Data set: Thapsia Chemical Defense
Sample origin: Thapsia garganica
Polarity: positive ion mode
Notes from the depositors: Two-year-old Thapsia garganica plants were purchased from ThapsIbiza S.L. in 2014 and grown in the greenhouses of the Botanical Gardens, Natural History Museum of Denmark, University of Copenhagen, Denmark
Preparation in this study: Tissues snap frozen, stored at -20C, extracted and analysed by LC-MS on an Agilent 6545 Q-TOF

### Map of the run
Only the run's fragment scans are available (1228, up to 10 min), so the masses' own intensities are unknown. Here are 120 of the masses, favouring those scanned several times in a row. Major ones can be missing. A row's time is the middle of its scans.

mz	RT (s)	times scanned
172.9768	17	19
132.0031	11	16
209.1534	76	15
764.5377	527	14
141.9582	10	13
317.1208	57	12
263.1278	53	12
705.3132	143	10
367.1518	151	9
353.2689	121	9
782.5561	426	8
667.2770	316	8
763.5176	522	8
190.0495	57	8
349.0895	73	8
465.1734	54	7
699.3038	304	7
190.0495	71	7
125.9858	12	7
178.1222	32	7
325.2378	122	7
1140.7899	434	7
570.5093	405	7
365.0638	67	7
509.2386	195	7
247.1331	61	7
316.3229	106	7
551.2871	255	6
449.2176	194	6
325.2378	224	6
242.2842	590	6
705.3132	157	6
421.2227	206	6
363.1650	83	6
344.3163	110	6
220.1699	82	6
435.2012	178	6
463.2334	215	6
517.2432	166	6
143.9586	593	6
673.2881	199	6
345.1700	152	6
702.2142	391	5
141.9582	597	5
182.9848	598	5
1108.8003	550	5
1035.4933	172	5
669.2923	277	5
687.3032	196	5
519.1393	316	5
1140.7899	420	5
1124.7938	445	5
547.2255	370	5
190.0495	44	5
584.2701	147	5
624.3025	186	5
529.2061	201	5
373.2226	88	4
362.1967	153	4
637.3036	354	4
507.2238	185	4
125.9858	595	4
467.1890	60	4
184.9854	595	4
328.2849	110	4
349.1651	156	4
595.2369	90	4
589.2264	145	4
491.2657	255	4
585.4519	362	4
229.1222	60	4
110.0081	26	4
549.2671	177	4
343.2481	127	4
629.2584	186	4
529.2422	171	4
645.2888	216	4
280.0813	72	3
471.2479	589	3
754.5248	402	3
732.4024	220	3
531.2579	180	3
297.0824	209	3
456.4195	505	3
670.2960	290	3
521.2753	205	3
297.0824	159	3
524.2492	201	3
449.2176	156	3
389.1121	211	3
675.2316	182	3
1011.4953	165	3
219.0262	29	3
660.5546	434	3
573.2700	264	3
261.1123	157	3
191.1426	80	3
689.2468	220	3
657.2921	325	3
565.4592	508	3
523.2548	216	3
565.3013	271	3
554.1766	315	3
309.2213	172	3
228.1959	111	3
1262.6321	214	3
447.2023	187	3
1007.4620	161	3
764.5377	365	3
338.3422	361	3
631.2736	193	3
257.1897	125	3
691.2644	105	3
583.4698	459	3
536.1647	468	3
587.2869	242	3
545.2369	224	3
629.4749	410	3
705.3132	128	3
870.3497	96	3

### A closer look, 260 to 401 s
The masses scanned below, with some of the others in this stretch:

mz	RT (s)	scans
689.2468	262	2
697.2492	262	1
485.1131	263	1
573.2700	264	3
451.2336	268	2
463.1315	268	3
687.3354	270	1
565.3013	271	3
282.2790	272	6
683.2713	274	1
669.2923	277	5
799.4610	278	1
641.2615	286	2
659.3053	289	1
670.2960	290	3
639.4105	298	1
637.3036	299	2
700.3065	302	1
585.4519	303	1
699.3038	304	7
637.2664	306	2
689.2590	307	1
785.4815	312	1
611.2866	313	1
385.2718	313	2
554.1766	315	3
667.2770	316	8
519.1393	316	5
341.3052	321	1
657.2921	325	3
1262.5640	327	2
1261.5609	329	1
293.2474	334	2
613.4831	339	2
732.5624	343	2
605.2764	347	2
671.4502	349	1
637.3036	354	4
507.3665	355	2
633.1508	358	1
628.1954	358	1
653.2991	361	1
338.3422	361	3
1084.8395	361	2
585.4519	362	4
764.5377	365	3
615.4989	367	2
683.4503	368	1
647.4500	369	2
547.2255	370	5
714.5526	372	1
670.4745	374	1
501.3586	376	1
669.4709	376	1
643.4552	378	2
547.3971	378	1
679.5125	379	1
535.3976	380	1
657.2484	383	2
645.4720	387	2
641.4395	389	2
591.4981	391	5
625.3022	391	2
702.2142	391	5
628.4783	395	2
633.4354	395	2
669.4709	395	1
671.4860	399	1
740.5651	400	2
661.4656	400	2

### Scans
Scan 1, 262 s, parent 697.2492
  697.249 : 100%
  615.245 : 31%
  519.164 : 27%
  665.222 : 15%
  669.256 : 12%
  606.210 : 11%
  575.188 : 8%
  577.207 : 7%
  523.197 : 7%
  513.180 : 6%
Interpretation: Neutral losses: CO to 669.256, CH4O to 665.222. No confident formula. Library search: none.

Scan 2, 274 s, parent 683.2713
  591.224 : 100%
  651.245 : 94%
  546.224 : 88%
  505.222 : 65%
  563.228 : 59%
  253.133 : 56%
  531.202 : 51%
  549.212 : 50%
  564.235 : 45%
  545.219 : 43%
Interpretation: Best ion formula, uncertain: C37H39N4O9+.
Peak assignments:
253.133 = C16H17N2O+
591.224 = C34H31N4O6+ loss of C3H8O3
651.245 = C36H35N4O8+ loss of CH4O

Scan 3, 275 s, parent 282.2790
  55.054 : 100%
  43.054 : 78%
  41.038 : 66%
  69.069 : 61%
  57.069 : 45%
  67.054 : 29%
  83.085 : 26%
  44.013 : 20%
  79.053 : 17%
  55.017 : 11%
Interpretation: C18H36NO+; most likely C18H35NO as [M+H]+. No structure assigned.
Peak assignments:
41.038 = C3H5+
43.054 = C3H7+
44.013 = CH2NO+
55.017 = C3H3O+
55.054 = C4H7+
57.069 = C4H9+
67.054 = C5H7+
69.069 = C5H9+
79.053 = C6H7+
83.085 = C6H11+

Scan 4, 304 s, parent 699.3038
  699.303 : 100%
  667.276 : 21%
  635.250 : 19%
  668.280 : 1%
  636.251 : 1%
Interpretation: C38H43N4O9+; most likely C38H42N4O9 as [M+H]+. No structure assigned.
Ranked candidates for C38H42N4O9 [M+H]+:
COC(=O)CCC1=C(CC(=O)OC)c2cc3[nH]c(cc4nc(cc5[nH]c(cc1n2)c(CCC(=O)OC)c5CC(=O)OC)C(C)(C)C4=O)c(C)c3C, p=10%
COC(=O)CCC1=C(CC(=O)OC)c2cc3[nH]c(cc4nc(cc5[nH]c(cc1n2)c(CCC(=O)OC)c5CC(=O)OC)C(=O)C4(C)C)c(C)c3C, p=8%
CCc1c(C)c2cc3[nH]c(cc4nc(c(C(C(=O)OC)C(=O)OC)c5nc(cc1[nH]2)C(C)=C5C(=O)OC)C(CCC(=O)OC)C4C)c(C)c3C=O (in silico), p=4%
none of these, p=78%
Peak assignments:
635.250 = C36H35N4O7+
667.276 = C37H39N4O8+ loss of CH4O
699.303 = precursor

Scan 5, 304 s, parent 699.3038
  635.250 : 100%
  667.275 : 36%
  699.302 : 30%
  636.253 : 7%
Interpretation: C38H43N4O9+; most likely C38H42N4O9 as [M+H]+. No structure assigned.
Ranked candidates for C38H42N4O9 [M+H]+:
COC(=O)CCC1=C(CC(=O)OC)c2cc3[nH]c(cc4nc(cc5[nH]c(cc1n2)c(CCC(=O)OC)c5CC(=O)OC)C(C)(C)C4=O)c(C)c3C, p=10%
COC(=O)CCC1=C(CC(=O)OC)c2cc3[nH]c(cc4nc(cc5[nH]c(cc1n2)c(CCC(=O)OC)c5CC(=O)OC)C(=O)C4(C)C)c(C)c3C, p=8%
CCc1c(C)c2cc3[nH]c(cc4nc(c(C(C(=O)OC)C(=O)OC)c5nc(cc1[nH]2)C(C)=C5C(=O)OC)C(CCC(=O)OC)C4C)c(C)c3C=O (in silico), p=4%
none of these, p=78%
Peak assignments:
635.250 = C36H35N4O7+
667.275 = C37H39N4O8+ loss of CH4O
699.302 = precursor

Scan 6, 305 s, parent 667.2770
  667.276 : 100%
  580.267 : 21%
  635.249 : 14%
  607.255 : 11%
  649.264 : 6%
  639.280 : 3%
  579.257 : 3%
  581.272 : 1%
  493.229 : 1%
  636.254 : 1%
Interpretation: C37H39N4O8+; most likely C37H38N4O8 as [M+H]+. No structure assigned.
Peak assignments:
579.257 = C34H35N4O5+ loss of C3H4O3
607.255 = C35H35N4O6+ loss of C2H4O2
635.249 = C36H35N4O7+ loss of CH4O
639.280 = C36H39N4O7+ loss of CO
649.264 = C37H37N4O7+ loss of H2O
667.276 = precursor

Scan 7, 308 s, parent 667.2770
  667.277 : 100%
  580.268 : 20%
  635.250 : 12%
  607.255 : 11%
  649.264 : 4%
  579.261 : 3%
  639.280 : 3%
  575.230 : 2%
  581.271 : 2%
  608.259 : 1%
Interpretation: C37H39N4O8+; most likely C37H38N4O8 as [M+H]+. No structure assigned.
Peak assignments:
575.230 = C34H31N4O5+ loss of C3H8O3
579.261 = C34H35N4O5+ loss of C3H4O3
607.255 = C35H35N4O6+ loss of C2H4O2
635.250 = C36H35N4O7+ loss of CH4O
639.280 = C36H39N4O7+ loss of CO
649.264 = C37H37N4O7+ loss of H2O
667.277 = precursor

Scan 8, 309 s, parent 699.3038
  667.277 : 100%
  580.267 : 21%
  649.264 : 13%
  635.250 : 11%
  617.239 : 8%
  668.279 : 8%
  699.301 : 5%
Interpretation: C38H43N4O9+; most likely C38H42N4O9 as [M+H]+. No structure assigned. Class: Tetrapyrroles and derivatives.
Ranked candidates for C38H42N4O9 [M+H]+:
COC(=O)CCC1=C(CC(=O)OC)c2cc3[nH]c(cc4nc(cc5[nH]c(cc1n2)c(CCC(=O)OC)c5CC(=O)OC)C(C)(C)C4=O)c(C)c3C, p=11%
COC(=O)CCC1=C(CC(=O)OC)c2cc3[nH]c(cc4nc(cc5[nH]c(cc1n2)c(CCC(=O)OC)c5CC(=O)OC)C(=O)C4(C)C)c(C)c3C, p=7%
none of these, p=82%
Peak assignments:
617.239 = C36H33N4O6+
635.250 = C36H35N4O7+
649.264 = C37H37N4O7+
667.277 = C37H39N4O8+ loss of CH4O
699.301 = precursor

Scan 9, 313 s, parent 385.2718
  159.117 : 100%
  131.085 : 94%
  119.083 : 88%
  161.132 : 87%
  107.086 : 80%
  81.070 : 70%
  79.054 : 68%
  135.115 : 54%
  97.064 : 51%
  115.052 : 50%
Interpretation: Best ion formula, uncertain: C25H37O3+. A better scan would help confirm this.
Ranked candidates for C25H36O3 [M+H]+:
CC(=O)C1CCC2C3CCC4C(=CC=CC(=O)O)CCCC4(C)C3CCC12C, p=10%
CC(=O)C#CC1(O)CCC2(C)C(CCC3C2CCC2(C)C(C(C)=O)CCC32)C1, p=7%
CC(=O)C1CCC2C3CCC4CC(=CC=CC(=O)O)CCC4(C)C3CCC12C, p=7%
none of these, p=76%
Peak assignments:
79.054 = C6H7+
81.070 = C6H9+
97.064 = C6H9O+
107.086 = C8H11+
131.085 = C10H11+
159.117 = C12H15+
161.132 = C12H17+

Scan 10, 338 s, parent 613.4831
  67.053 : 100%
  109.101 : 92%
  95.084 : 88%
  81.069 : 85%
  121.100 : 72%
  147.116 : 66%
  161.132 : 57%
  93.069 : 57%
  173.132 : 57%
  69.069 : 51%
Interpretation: The ion is C39H65O5+. Class: Glycerolipids.
Peak assignments:
67.053 = C5H7+
69.069 = C5H9+
81.069 = C6H9+
93.069 = C7H9+
95.084 = C7H11+
109.101 = C8H13+
121.100 = C9H13+
147.116 = C11H15+
161.132 = C12H17+
173.132 = C13H17+

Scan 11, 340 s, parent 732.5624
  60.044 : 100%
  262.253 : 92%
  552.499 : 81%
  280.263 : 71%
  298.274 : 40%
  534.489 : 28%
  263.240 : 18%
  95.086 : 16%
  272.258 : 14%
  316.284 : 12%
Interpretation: C40H78NO10+; most likely C40H77NO10 as [M+H]+. No structure assigned. Class: Sphingolipids.
Peak assignments:
60.044 = C2H6NO+
95.086 = C7H11+
262.253 = C18H32N+
272.258 = C16H34NO2+
280.263 = C18H34NO+
298.274 = C18H36NO2+
316.284 = C18H38NO3+
534.489 = C34H64NO3+
552.499 = C34H66NO4+

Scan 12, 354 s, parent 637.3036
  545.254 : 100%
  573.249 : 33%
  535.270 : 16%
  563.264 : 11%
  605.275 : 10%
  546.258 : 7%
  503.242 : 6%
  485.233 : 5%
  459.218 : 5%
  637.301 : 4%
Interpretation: C37H41N4O6+; most likely C37H40N4O6 as [M+H]+. No structure assigned.
Ranked candidates for C37H40N4O6 [M+H]+:
C=Cc1c(C)c2cc3nc(c(CC(=O)OC)c4nc(cc5[nH]c(cc1[nH]2)c(C)c5CC)C(C)=C4C(=O)OC)C(=CCC(=O)OC)C3C, p=26%
C=Cc1c(C)c2cc3nc(c(CCC(=O)OC)c4nc(cc5[nH]c(cc1[nH]2)c(C)c5CC)C(C)=C4C(=O)OC)C(CCC(=O)O)=C3C, p=3%
none of these, p=71%
Peak assignments:
535.270 = C33H35N4O3+
545.254 = C34H33N4O3+ loss of C3H8O3
563.264 = C34H35N4O4+ loss of C3H6O2
573.249 = C35H33N4O4+
605.275 = C36H37N4O5+ loss of CH4O
637.301 = precursor

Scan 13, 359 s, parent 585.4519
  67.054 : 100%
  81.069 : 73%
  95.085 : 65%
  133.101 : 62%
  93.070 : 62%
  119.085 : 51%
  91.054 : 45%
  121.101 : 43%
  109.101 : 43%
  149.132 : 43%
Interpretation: The ion is C37H61O5+.
Peak assignments:
67.054 = C5H7+
81.069 = C6H9+
91.054 = C7H7+
93.070 = C7H9+
95.085 = C7H11+
109.101 = C8H13+
119.085 = C9H11+
121.101 = C9H13+
133.101 = C10H13+
149.132 = C11H17+

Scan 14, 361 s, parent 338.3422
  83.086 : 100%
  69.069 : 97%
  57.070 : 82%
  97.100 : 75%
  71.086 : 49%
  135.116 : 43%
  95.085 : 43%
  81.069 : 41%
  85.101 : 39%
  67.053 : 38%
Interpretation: The ion is C22H44NO+. Class: Fatty Acyls.
Peak assignments:
57.070 = C4H9+
67.053 = C5H7+
69.069 = C5H9+
71.086 = C5H11+
81.069 = C6H9+
83.086 = C6H11+
85.101 = C6H13+
95.085 = C7H11+
97.100 = C7H13+
135.116 = C10H15+

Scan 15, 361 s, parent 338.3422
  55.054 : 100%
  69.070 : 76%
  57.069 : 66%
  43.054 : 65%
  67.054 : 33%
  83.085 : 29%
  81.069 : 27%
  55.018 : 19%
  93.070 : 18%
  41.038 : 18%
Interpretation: The ion is C22H44NO+.
Peak assignments:
41.038 = C3H5+
43.054 = C3H7+
55.018 = C3H3O+
55.054 = C4H7+
57.069 = C4H9+
67.054 = C5H7+
69.070 = C5H9+
81.069 = C6H9+
83.085 = C6H11+
93.070 = C7H9+

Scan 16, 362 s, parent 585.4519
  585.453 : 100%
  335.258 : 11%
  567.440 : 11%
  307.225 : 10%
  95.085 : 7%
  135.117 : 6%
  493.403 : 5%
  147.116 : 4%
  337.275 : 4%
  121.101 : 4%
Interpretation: The ion is C37H61O5+.
Peak assignments:
95.085 = C7H11+
121.101 = C9H13+
135.117 = C10H15+
147.116 = C11H15+
307.225 = C19H31O3+
335.258 = C21H35O3+
337.275 = C21H37O3+
493.403 = C34H53O2+ loss of C3H8O3
567.440 = C37H59O4+ loss of H2O
585.453 = precursor

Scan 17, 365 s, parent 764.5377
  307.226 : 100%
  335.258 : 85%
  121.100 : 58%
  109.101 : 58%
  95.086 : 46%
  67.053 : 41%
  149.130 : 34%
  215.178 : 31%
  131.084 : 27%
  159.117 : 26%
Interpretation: Small ions: 159.117 C12H15+, 109.101 C8H13+, 95.086 C7H11+. No confident formula. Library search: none.

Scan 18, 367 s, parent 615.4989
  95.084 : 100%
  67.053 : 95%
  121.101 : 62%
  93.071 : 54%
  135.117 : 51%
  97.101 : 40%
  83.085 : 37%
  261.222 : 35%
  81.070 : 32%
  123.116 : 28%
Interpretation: Best ion formula, uncertain: C39H67O5+.
Peak assignments:
67.053 = C5H7+
81.070 = C6H9+
83.085 = C6H11+
93.071 = C7H9+
95.084 = C7H11+
97.101 = C7H13+
121.101 = C9H13+
123.116 = C9H15+
135.117 = C10H15+
261.222 = C18H29O+

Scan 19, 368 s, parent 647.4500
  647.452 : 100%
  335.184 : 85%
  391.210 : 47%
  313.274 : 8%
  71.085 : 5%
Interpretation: C36H64NaO8+; most likely C36H64O8 as [M+Na]+. No structure assigned.
Peak assignments:
71.085 = C5H11+
313.274 = C19H37O3+
391.210 = C20H32NaO6+
647.452 = precursor

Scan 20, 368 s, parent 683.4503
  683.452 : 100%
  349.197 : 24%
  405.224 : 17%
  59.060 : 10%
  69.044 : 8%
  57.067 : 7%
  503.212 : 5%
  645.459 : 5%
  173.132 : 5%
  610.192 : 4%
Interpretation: Small ions: 173.132 C13H17+, 69.044 C3H5N2+, 59.060 C2H7N2+. No confident formula. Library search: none.

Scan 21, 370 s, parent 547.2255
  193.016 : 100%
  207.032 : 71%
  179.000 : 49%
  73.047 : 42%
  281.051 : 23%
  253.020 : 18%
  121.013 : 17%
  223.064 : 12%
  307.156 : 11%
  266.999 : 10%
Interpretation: Likely siloxane background ion.

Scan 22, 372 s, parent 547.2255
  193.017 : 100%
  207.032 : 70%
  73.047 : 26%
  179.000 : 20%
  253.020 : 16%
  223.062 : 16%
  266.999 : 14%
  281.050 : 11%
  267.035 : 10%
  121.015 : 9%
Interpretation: Likely siloxane background ion.

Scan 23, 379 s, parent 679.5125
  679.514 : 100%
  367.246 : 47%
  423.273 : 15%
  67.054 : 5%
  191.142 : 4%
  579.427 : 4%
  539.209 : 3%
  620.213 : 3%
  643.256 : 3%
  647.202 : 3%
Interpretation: Small ions: 67.054 C5H7+. No confident formula. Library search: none.

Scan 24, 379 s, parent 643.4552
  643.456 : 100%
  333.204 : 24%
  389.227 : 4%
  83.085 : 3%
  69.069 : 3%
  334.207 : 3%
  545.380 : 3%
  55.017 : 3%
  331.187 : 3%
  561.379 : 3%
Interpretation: Small ions: 83.085 C6H11+, 69.069 C5H9+, 55.017 C3H3O+. No confident formula. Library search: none.

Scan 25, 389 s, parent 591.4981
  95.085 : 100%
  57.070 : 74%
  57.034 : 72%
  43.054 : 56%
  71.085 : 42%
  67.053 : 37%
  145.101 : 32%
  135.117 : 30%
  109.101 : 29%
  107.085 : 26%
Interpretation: Best ion formula, uncertain: C37H67O5+.
Peak assignments:
43.054 = C3H7+
57.034 = C3H5O+
57.070 = C4H9+
67.053 = C5H7+
71.085 = C5H11+
95.085 = C7H11+
107.085 = C8H11+
109.101 = C8H13+
135.117 = C10H15+
145.101 = C11H13+

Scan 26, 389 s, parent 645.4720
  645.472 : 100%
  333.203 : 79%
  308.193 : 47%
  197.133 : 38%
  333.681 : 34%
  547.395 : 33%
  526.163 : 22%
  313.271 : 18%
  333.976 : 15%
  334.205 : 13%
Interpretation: Best ion formula, uncertain: C39H65O7+. A better scan would help confirm this.
Peak assignments:
197.133 = C15H17+
313.271 = C19H37O3+
333.203 = C20H29O4+
547.395 = C33H55O6+ loss of C6H10O
645.472 = precursor

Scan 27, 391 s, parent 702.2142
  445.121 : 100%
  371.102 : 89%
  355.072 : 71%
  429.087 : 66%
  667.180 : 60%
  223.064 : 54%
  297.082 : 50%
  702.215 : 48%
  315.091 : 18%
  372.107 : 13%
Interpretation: Likely siloxane background ion.

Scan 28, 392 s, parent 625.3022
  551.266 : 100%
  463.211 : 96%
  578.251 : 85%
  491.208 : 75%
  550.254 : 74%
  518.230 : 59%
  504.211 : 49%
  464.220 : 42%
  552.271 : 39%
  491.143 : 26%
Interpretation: C36H41N4O6+; most likely C36H40N4O6 as [M+H]+. No structure assigned. A better scan would help confirm this.
Ranked candidates for C36H40N4O6 [M+H]+:
CCC1c2cc3[nH]c4c(c3C)C(=O)C(C(=O)OC)c4c3nc(cc4[nH]c(cc(n2)C1C)c(C(C)=O)c4C)C(C)C3CCC(=O)OC, p=22%
COC(=O)CCc1c2[nH]c(c1C)C=c1[nH]c(c(C)c1C(C)=O)=Cc1[nH]c(c(C)c1C(C)=O)C=c1[nH]c(c(CCC(=O)OC)c1C)=C2, p=11%
COC(=O)CCC1=C(C)c2cc3[nH]c(cc3C)cc3[nH]c(cc4nc(cc1n2)C(CCC(=O)OC)=C4C)c(CCC(=O)OC)c3C, p=9%
none of these, p=58%
Peak assignments:
464.220 = C31H30NO3+
504.211 = C28H30N3O6+
550.254 = C35H36NO5+ loss of CH5N3O
551.266 = C33H35N4O4+ loss of C3H6O2

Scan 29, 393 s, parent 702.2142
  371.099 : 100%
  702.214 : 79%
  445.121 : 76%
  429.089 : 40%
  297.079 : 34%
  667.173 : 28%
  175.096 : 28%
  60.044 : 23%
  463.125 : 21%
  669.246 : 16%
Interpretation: Likely siloxane background ion. A better scan would help confirm this.

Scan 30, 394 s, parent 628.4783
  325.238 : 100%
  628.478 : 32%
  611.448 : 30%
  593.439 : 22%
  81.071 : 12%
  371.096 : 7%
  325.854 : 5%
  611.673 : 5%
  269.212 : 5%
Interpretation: Best ion formula, uncertain: C35H66NO8+. A better scan would help confirm this.
Peak assignments:
325.238 = C19H33O4+
593.439 = C35H61O7+ loss of H2O + NH3
611.448 = C35H63O8+ loss of NH3
628.478 = precursor

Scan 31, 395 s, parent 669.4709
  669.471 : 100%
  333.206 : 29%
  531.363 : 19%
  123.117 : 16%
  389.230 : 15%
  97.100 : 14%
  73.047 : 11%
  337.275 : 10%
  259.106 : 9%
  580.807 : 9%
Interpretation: Small ions: 123.117 C9H15+, 97.100 C7H13+. Candidate ion formulas, none certain: C39H66NaO7+, score 0.19. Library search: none.

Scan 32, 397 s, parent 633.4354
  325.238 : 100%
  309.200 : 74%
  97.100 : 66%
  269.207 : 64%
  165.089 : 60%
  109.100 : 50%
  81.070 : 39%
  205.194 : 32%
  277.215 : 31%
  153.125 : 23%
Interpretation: Best ion formula, uncertain: C35H62NaO8+. Another ion of the same compound would help confirm this.
Peak assignments:
81.070 = C6H9+
153.125 = C8H18NaO+
165.089 = C8H14NaO2+
205.194 = C15H25+
269.207 = C14H30NaO3+
325.238 = C19H33O4+

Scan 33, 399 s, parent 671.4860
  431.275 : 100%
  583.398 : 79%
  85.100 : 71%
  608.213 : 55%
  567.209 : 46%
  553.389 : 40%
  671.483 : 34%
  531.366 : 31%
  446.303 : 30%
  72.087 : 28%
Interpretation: Small ions: 85.100 C6H13+. No confident formula. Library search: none.

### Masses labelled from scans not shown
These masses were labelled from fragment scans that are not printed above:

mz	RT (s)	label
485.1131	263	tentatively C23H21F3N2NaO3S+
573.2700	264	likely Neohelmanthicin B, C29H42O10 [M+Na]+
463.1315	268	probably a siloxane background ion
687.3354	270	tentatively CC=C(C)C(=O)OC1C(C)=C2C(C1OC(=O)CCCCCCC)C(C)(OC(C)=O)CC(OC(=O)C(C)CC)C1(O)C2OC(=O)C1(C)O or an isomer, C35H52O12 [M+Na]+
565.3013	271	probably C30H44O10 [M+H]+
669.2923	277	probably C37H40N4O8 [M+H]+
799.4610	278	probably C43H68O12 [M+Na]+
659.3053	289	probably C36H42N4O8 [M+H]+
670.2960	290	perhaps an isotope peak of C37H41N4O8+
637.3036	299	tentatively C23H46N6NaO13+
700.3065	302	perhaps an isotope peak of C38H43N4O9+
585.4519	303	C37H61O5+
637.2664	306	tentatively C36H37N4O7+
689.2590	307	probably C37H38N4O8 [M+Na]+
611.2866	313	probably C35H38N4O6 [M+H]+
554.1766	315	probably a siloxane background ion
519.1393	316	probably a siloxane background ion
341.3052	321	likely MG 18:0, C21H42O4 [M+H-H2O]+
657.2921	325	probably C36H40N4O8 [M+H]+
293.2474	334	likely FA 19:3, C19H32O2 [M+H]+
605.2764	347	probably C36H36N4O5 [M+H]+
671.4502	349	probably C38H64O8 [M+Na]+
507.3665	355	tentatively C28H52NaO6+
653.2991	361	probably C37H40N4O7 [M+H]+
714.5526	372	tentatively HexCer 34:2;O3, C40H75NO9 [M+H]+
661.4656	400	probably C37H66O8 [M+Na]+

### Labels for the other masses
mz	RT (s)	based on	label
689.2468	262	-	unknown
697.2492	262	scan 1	unknown
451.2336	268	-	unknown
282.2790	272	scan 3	probably C18H35NO [M+H]+
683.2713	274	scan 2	tentatively C37H39N4O9+
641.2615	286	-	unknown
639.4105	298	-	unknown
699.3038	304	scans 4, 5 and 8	probably C38H42N4O9 [M+H]+
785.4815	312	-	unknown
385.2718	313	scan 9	tentatively C25H37O3+
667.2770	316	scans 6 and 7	probably C37H38N4O8 [M+H]+
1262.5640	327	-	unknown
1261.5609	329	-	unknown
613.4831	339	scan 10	C39H65O5+
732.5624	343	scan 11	probably C40H77NO10 [M+H]+
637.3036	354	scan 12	probably C37H40N4O6 [M+H]+
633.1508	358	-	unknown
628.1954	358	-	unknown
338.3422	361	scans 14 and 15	C22H44NO+
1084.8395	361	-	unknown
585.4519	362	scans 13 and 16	C37H61O5+
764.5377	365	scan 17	unknown
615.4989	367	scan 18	tentatively C39H67O5+
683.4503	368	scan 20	unknown
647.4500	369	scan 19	probably C36H64O8 [M+Na]+
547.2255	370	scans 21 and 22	probably a siloxane background ion
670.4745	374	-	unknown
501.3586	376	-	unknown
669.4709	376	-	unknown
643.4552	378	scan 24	unknown
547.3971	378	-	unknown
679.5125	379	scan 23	unknown
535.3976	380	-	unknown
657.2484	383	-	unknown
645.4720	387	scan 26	tentatively C39H65O7+
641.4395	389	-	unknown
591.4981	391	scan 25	tentatively C37H67O5+
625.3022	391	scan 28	probably C36H40N4O6 [M+H]+
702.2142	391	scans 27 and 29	probably a siloxane background ion
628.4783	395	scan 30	tentatively C35H66NO8+
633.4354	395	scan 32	tentatively C35H62NaO8+
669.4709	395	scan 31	unknown
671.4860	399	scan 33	unknown
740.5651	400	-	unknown